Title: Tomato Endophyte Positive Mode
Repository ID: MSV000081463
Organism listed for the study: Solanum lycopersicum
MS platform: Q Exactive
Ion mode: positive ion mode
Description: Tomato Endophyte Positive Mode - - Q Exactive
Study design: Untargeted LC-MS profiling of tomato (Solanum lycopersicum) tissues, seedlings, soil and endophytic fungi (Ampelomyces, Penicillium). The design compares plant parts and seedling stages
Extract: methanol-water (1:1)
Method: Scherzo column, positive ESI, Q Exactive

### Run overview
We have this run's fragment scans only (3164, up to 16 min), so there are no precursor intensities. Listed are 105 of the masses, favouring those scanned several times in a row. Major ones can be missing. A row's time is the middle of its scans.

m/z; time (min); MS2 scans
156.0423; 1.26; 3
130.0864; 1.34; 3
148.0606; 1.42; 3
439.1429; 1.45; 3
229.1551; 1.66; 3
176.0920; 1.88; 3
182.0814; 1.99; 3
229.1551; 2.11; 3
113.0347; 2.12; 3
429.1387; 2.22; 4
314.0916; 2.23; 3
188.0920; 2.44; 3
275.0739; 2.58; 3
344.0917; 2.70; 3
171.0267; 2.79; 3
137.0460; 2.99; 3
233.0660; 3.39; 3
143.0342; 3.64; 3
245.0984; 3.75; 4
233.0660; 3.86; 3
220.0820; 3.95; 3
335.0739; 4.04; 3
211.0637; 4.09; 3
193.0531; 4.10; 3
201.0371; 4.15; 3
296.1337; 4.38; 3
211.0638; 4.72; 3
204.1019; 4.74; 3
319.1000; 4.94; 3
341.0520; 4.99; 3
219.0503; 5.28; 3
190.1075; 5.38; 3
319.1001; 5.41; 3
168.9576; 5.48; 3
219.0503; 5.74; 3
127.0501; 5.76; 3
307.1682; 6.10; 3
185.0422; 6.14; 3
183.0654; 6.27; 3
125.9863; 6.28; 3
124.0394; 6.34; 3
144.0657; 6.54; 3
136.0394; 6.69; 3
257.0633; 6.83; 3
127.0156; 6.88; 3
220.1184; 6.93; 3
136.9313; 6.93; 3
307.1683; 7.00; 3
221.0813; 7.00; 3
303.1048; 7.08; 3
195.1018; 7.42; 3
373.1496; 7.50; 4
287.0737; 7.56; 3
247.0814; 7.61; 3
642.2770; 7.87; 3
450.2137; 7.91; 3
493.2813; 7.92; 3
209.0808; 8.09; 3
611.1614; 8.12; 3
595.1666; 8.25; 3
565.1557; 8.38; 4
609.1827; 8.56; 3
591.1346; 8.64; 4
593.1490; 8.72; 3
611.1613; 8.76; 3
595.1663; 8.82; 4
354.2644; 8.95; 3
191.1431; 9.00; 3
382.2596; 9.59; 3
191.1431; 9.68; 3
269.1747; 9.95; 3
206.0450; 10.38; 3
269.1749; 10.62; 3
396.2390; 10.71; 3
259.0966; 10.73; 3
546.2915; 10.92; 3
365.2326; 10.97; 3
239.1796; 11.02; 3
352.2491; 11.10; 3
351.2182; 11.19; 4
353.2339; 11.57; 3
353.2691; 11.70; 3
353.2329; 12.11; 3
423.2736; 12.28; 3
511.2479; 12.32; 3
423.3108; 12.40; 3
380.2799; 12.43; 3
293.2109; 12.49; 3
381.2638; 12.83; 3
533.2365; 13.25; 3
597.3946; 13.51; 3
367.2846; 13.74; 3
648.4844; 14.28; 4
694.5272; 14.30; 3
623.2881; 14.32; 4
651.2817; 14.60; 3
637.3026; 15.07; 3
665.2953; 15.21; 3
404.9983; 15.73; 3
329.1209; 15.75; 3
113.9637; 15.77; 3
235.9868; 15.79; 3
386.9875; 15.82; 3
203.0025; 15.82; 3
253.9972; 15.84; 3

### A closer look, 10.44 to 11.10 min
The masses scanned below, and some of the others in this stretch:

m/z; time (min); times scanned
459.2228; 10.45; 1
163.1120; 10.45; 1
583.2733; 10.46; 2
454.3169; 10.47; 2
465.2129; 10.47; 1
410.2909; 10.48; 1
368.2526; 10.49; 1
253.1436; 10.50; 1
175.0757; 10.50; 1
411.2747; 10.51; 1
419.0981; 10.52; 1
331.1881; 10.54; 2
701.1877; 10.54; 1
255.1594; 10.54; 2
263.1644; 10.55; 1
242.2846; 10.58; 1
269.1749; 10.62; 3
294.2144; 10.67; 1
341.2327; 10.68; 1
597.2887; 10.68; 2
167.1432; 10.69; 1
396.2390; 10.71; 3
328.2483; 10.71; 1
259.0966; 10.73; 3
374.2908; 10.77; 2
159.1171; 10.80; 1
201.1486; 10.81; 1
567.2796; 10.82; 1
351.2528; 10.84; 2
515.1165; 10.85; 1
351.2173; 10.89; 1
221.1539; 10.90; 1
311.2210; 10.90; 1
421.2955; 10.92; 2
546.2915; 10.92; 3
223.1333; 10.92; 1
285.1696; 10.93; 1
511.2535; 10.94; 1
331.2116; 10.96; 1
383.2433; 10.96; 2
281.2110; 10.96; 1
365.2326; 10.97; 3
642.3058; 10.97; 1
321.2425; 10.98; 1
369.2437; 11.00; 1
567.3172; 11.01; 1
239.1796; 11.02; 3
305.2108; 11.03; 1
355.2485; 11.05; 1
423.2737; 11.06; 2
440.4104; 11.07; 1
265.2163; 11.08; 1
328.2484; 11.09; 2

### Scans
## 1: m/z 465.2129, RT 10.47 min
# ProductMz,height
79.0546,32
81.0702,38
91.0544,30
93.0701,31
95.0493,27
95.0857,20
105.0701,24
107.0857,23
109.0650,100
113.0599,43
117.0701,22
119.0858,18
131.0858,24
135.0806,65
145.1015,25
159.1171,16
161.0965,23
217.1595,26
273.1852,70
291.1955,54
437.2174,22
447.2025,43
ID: Ion formula C24H33O9+; adduct and structure open.

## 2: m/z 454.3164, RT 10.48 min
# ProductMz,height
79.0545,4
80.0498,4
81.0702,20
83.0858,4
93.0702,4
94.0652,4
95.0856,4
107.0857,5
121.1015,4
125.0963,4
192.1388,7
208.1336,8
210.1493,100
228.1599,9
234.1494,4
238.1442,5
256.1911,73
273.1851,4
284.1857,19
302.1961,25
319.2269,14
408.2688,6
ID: Ion formula C25H44NO6+; adduct and structure open.

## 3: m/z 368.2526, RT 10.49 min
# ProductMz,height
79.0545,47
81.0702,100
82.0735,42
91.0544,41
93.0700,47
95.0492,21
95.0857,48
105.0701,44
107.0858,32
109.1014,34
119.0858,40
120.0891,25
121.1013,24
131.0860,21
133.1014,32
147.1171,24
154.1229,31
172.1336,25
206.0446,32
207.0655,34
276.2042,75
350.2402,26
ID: Small ions: 105.0701 C8H9+, 95.0857 C7H11+, 93.0700 C7H9+, 81.0702 C6H9+, 79.0545 C6H7+.

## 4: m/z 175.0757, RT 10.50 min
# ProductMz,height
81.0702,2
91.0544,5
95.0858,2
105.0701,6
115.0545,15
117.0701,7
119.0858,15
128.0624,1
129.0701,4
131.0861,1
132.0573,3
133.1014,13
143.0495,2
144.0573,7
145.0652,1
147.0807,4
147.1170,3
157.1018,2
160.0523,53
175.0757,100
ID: Ion formula C11H11O2+; adduct and structure open.

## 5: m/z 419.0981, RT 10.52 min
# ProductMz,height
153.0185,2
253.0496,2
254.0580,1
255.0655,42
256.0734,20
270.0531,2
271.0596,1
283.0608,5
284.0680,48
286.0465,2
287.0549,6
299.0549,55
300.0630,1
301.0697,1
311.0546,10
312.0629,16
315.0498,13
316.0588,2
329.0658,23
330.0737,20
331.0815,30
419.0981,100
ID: Ion formula C20H19O10+; adduct and structure open.

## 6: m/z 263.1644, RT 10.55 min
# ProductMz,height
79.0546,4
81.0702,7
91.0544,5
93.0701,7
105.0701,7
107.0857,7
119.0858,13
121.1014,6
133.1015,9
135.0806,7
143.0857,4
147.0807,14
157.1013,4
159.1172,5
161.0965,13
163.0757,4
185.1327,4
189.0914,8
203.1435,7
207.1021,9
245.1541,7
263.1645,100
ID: Level 3: related to the [M+H-H2O]+ ion of 9,9a-dihydroxy-3,4a,5-trimethyl-5,6,7,8,8a,9-hexahydro-4H-benzo[f][1]benzofuran-2-one, CC1=C2CC3(C)C(C)CCCC3C(O)C2(O)OC1=O, with +CH2 (+14.0157 Da). 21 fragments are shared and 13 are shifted. That gives C16H23O3+. The scaffold is a hypothesis.

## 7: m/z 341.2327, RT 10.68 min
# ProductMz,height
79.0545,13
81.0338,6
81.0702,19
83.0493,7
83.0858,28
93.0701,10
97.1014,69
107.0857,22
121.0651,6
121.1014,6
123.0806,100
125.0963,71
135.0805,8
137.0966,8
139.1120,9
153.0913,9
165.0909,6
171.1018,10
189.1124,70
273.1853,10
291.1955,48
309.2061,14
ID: Ion formula C19H33O5+; adduct and structure open.

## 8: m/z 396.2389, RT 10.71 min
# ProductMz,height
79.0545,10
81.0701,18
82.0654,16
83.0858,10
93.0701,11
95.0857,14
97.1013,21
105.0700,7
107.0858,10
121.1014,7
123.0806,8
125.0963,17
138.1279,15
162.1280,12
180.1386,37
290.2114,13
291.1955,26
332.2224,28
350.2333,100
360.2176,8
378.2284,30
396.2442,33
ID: Likely formula C21H33NO6 ([M+H]+, ion C21H34NO6+).

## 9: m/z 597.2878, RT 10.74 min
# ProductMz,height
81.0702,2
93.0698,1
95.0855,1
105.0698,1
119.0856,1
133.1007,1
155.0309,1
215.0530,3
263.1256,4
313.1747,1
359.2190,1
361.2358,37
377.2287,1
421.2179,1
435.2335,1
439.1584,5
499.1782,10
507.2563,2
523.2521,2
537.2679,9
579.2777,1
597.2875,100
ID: Likely formula C28H46O12 ([M+Na]+, ion C28H46NaO12+).

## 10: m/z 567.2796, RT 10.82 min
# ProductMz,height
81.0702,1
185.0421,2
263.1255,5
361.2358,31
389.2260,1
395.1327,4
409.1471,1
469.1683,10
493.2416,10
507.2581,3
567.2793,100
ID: Likely formula C27H44O11 ([M+Na]+, ion C27H44NaO11+).

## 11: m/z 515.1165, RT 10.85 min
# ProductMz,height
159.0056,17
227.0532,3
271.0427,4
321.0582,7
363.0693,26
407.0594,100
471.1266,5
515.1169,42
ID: Likely formula C23H24O12 ([M+Na]+, ion C23H24NaO12+).

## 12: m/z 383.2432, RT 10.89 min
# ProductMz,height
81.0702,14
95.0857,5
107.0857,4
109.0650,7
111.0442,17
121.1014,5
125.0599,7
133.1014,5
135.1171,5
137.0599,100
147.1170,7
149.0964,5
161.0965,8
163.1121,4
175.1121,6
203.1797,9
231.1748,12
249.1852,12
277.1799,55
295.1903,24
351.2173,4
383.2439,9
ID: Likely formula C21H34O6 ([M+H]+, ion C21H35O6+).

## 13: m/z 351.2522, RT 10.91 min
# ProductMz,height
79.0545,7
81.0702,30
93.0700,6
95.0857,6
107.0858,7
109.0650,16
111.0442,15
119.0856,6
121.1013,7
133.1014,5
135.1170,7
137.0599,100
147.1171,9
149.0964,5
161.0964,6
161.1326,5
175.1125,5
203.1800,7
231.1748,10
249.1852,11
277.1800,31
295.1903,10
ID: A weak lead: MG 18:4, C21H34O4, [M+H]+.

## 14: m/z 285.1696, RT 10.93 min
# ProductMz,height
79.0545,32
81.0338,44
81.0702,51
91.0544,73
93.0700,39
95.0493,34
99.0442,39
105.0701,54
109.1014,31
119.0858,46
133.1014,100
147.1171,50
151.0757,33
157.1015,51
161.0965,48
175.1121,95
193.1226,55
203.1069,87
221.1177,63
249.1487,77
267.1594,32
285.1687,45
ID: Best ion formula, uncertain: C15H25O5+.

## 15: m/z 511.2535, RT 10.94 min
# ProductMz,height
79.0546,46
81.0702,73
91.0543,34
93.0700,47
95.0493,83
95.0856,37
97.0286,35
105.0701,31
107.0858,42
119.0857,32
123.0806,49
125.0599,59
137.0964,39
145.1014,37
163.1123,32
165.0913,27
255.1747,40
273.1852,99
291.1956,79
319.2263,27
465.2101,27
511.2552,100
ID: Ion formula C26H39O10+; adduct and structure open.

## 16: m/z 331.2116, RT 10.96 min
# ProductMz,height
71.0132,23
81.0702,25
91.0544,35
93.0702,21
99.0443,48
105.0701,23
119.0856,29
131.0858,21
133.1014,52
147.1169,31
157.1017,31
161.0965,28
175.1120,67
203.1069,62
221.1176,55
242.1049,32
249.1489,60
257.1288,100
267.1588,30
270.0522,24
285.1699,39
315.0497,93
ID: Likely formula C17H30O6 ([M+H]+, ion C17H31O6+).

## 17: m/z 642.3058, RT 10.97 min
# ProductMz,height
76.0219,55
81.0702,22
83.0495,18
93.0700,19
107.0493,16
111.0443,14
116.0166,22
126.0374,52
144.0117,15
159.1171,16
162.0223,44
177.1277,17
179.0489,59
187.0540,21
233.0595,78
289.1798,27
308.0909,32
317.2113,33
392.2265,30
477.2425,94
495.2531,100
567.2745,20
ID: Likely formula C30H47N3O10S ([M+H]+, ion C30H48N3O10S+). Class: Carboxylic acids and derivatives.
Possible structures for C30H47N3O10S [M+H]+ (probability): 0.07 prostaglandin A2-S-(R)-glutathione, CCCCCC(O)C=CC1C(SCC(NC(=O)CCC(N)C(=O)O)C(=O)NCC(=O)O)CC(=O)C1CC=CCCCC(=O)O; 0.05 prostaglandin J2-S-(S)-glutathione, CCCCCC(O)C=CC1C(=O)CC(SCC(NC(=O)CCC(N)C(=O)O)C(=O)NCC(=O)O)C1CC=CCCCC(=O)O; 0.88 something else

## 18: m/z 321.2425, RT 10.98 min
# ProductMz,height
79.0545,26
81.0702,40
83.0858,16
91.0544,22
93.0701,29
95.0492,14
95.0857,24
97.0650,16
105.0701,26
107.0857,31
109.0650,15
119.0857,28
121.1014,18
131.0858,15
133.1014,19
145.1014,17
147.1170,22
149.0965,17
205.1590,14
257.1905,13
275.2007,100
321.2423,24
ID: A weak lead: FA 18:4;O ethyl ester, C20H32O3, [M+H]+.

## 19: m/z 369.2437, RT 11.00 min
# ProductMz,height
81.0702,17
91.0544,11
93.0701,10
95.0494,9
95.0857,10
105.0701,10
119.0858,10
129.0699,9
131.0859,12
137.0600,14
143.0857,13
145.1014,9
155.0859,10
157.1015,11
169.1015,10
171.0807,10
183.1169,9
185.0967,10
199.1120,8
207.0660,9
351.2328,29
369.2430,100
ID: Best ion formula, uncertain: C24H33O3+.

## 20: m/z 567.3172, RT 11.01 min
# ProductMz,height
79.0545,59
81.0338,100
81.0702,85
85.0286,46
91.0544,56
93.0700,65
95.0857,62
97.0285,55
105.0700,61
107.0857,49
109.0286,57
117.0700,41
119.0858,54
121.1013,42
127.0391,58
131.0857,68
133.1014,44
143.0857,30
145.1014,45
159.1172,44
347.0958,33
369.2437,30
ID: Ion formula C30H47O10+; adduct and structure open.

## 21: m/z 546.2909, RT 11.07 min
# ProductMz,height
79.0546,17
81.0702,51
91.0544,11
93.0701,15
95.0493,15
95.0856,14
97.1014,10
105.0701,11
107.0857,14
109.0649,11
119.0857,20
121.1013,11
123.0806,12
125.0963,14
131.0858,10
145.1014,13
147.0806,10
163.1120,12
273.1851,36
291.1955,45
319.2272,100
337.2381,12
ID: Likely formula C26H40O11 ([M+NH4]+, ion C26H44NO11+).

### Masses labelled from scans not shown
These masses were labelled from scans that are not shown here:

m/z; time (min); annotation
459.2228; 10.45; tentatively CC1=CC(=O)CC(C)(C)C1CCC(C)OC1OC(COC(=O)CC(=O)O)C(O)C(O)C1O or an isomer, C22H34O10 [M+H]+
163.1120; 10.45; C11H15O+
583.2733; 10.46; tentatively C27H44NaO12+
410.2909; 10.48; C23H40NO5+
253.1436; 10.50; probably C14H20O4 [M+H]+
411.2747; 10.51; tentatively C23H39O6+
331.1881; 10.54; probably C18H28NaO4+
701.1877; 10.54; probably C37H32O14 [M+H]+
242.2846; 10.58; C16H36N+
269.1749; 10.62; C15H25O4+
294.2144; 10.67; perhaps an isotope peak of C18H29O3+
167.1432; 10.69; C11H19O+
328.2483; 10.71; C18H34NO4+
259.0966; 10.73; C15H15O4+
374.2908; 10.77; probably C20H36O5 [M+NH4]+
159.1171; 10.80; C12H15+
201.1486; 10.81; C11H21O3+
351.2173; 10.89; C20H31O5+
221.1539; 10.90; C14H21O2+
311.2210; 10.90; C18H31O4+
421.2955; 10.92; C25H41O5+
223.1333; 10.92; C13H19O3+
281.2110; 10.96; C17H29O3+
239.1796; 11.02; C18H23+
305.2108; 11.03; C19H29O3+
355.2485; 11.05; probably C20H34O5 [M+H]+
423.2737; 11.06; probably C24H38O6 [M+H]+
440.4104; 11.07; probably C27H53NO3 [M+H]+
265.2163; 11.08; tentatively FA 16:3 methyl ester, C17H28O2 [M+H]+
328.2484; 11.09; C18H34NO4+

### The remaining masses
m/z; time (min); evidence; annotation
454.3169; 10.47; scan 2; C25H44NO6+
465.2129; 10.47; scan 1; C24H33O9+
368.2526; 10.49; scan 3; not assigned
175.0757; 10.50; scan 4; C11H11O2+
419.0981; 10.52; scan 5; C20H19O10+
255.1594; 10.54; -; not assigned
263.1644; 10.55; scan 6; C16H23O3+
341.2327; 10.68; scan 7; C19H33O5+
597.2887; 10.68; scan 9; probably C28H46O12 [M+Na]+
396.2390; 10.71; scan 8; probably C21H33NO6 [M+H]+
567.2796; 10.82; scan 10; probably C27H44O11 [M+Na]+
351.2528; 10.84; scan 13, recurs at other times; tentatively MG 18:4, C21H34O4 [M+H]+ (perhaps background, or a peak's tail)
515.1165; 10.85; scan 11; probably C23H24O12 [M+Na]+
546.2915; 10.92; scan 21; probably C26H40O11 [M+NH4]+
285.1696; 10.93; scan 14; tentatively C15H25O5+
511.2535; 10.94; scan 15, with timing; probably [M+H-H2O]+ of the molecule that gives 546.2915 (C26H40O11)
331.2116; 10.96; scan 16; probably C17H30O6 [M+H]+
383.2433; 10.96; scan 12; probably C21H34O6 [M+H]+
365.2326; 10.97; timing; probably [M+H-H2O]+ of the molecule that gives 383.2433 (C21H34O6)
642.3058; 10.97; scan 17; probably C30H47N3O10S [M+H]+
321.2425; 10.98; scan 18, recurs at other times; tentatively FA 18:4;O ethyl ester, C20H32O3 [M+H]+ (perhaps background, or a peak's tail)
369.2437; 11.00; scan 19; tentatively C24H33O3+
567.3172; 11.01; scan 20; C30H47O10+

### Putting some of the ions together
- At 10.92 min, 2 masses probably come from one molecule, C26H40O11: 546.2915 [M+NH4]+ and 511.2535 [M+H-H2O]+.
- At 10.96 min, 2 masses probably come from one molecule, C21H34O6: 383.2433 [M+H]+ and 365.2326 [M+H-H2O]+.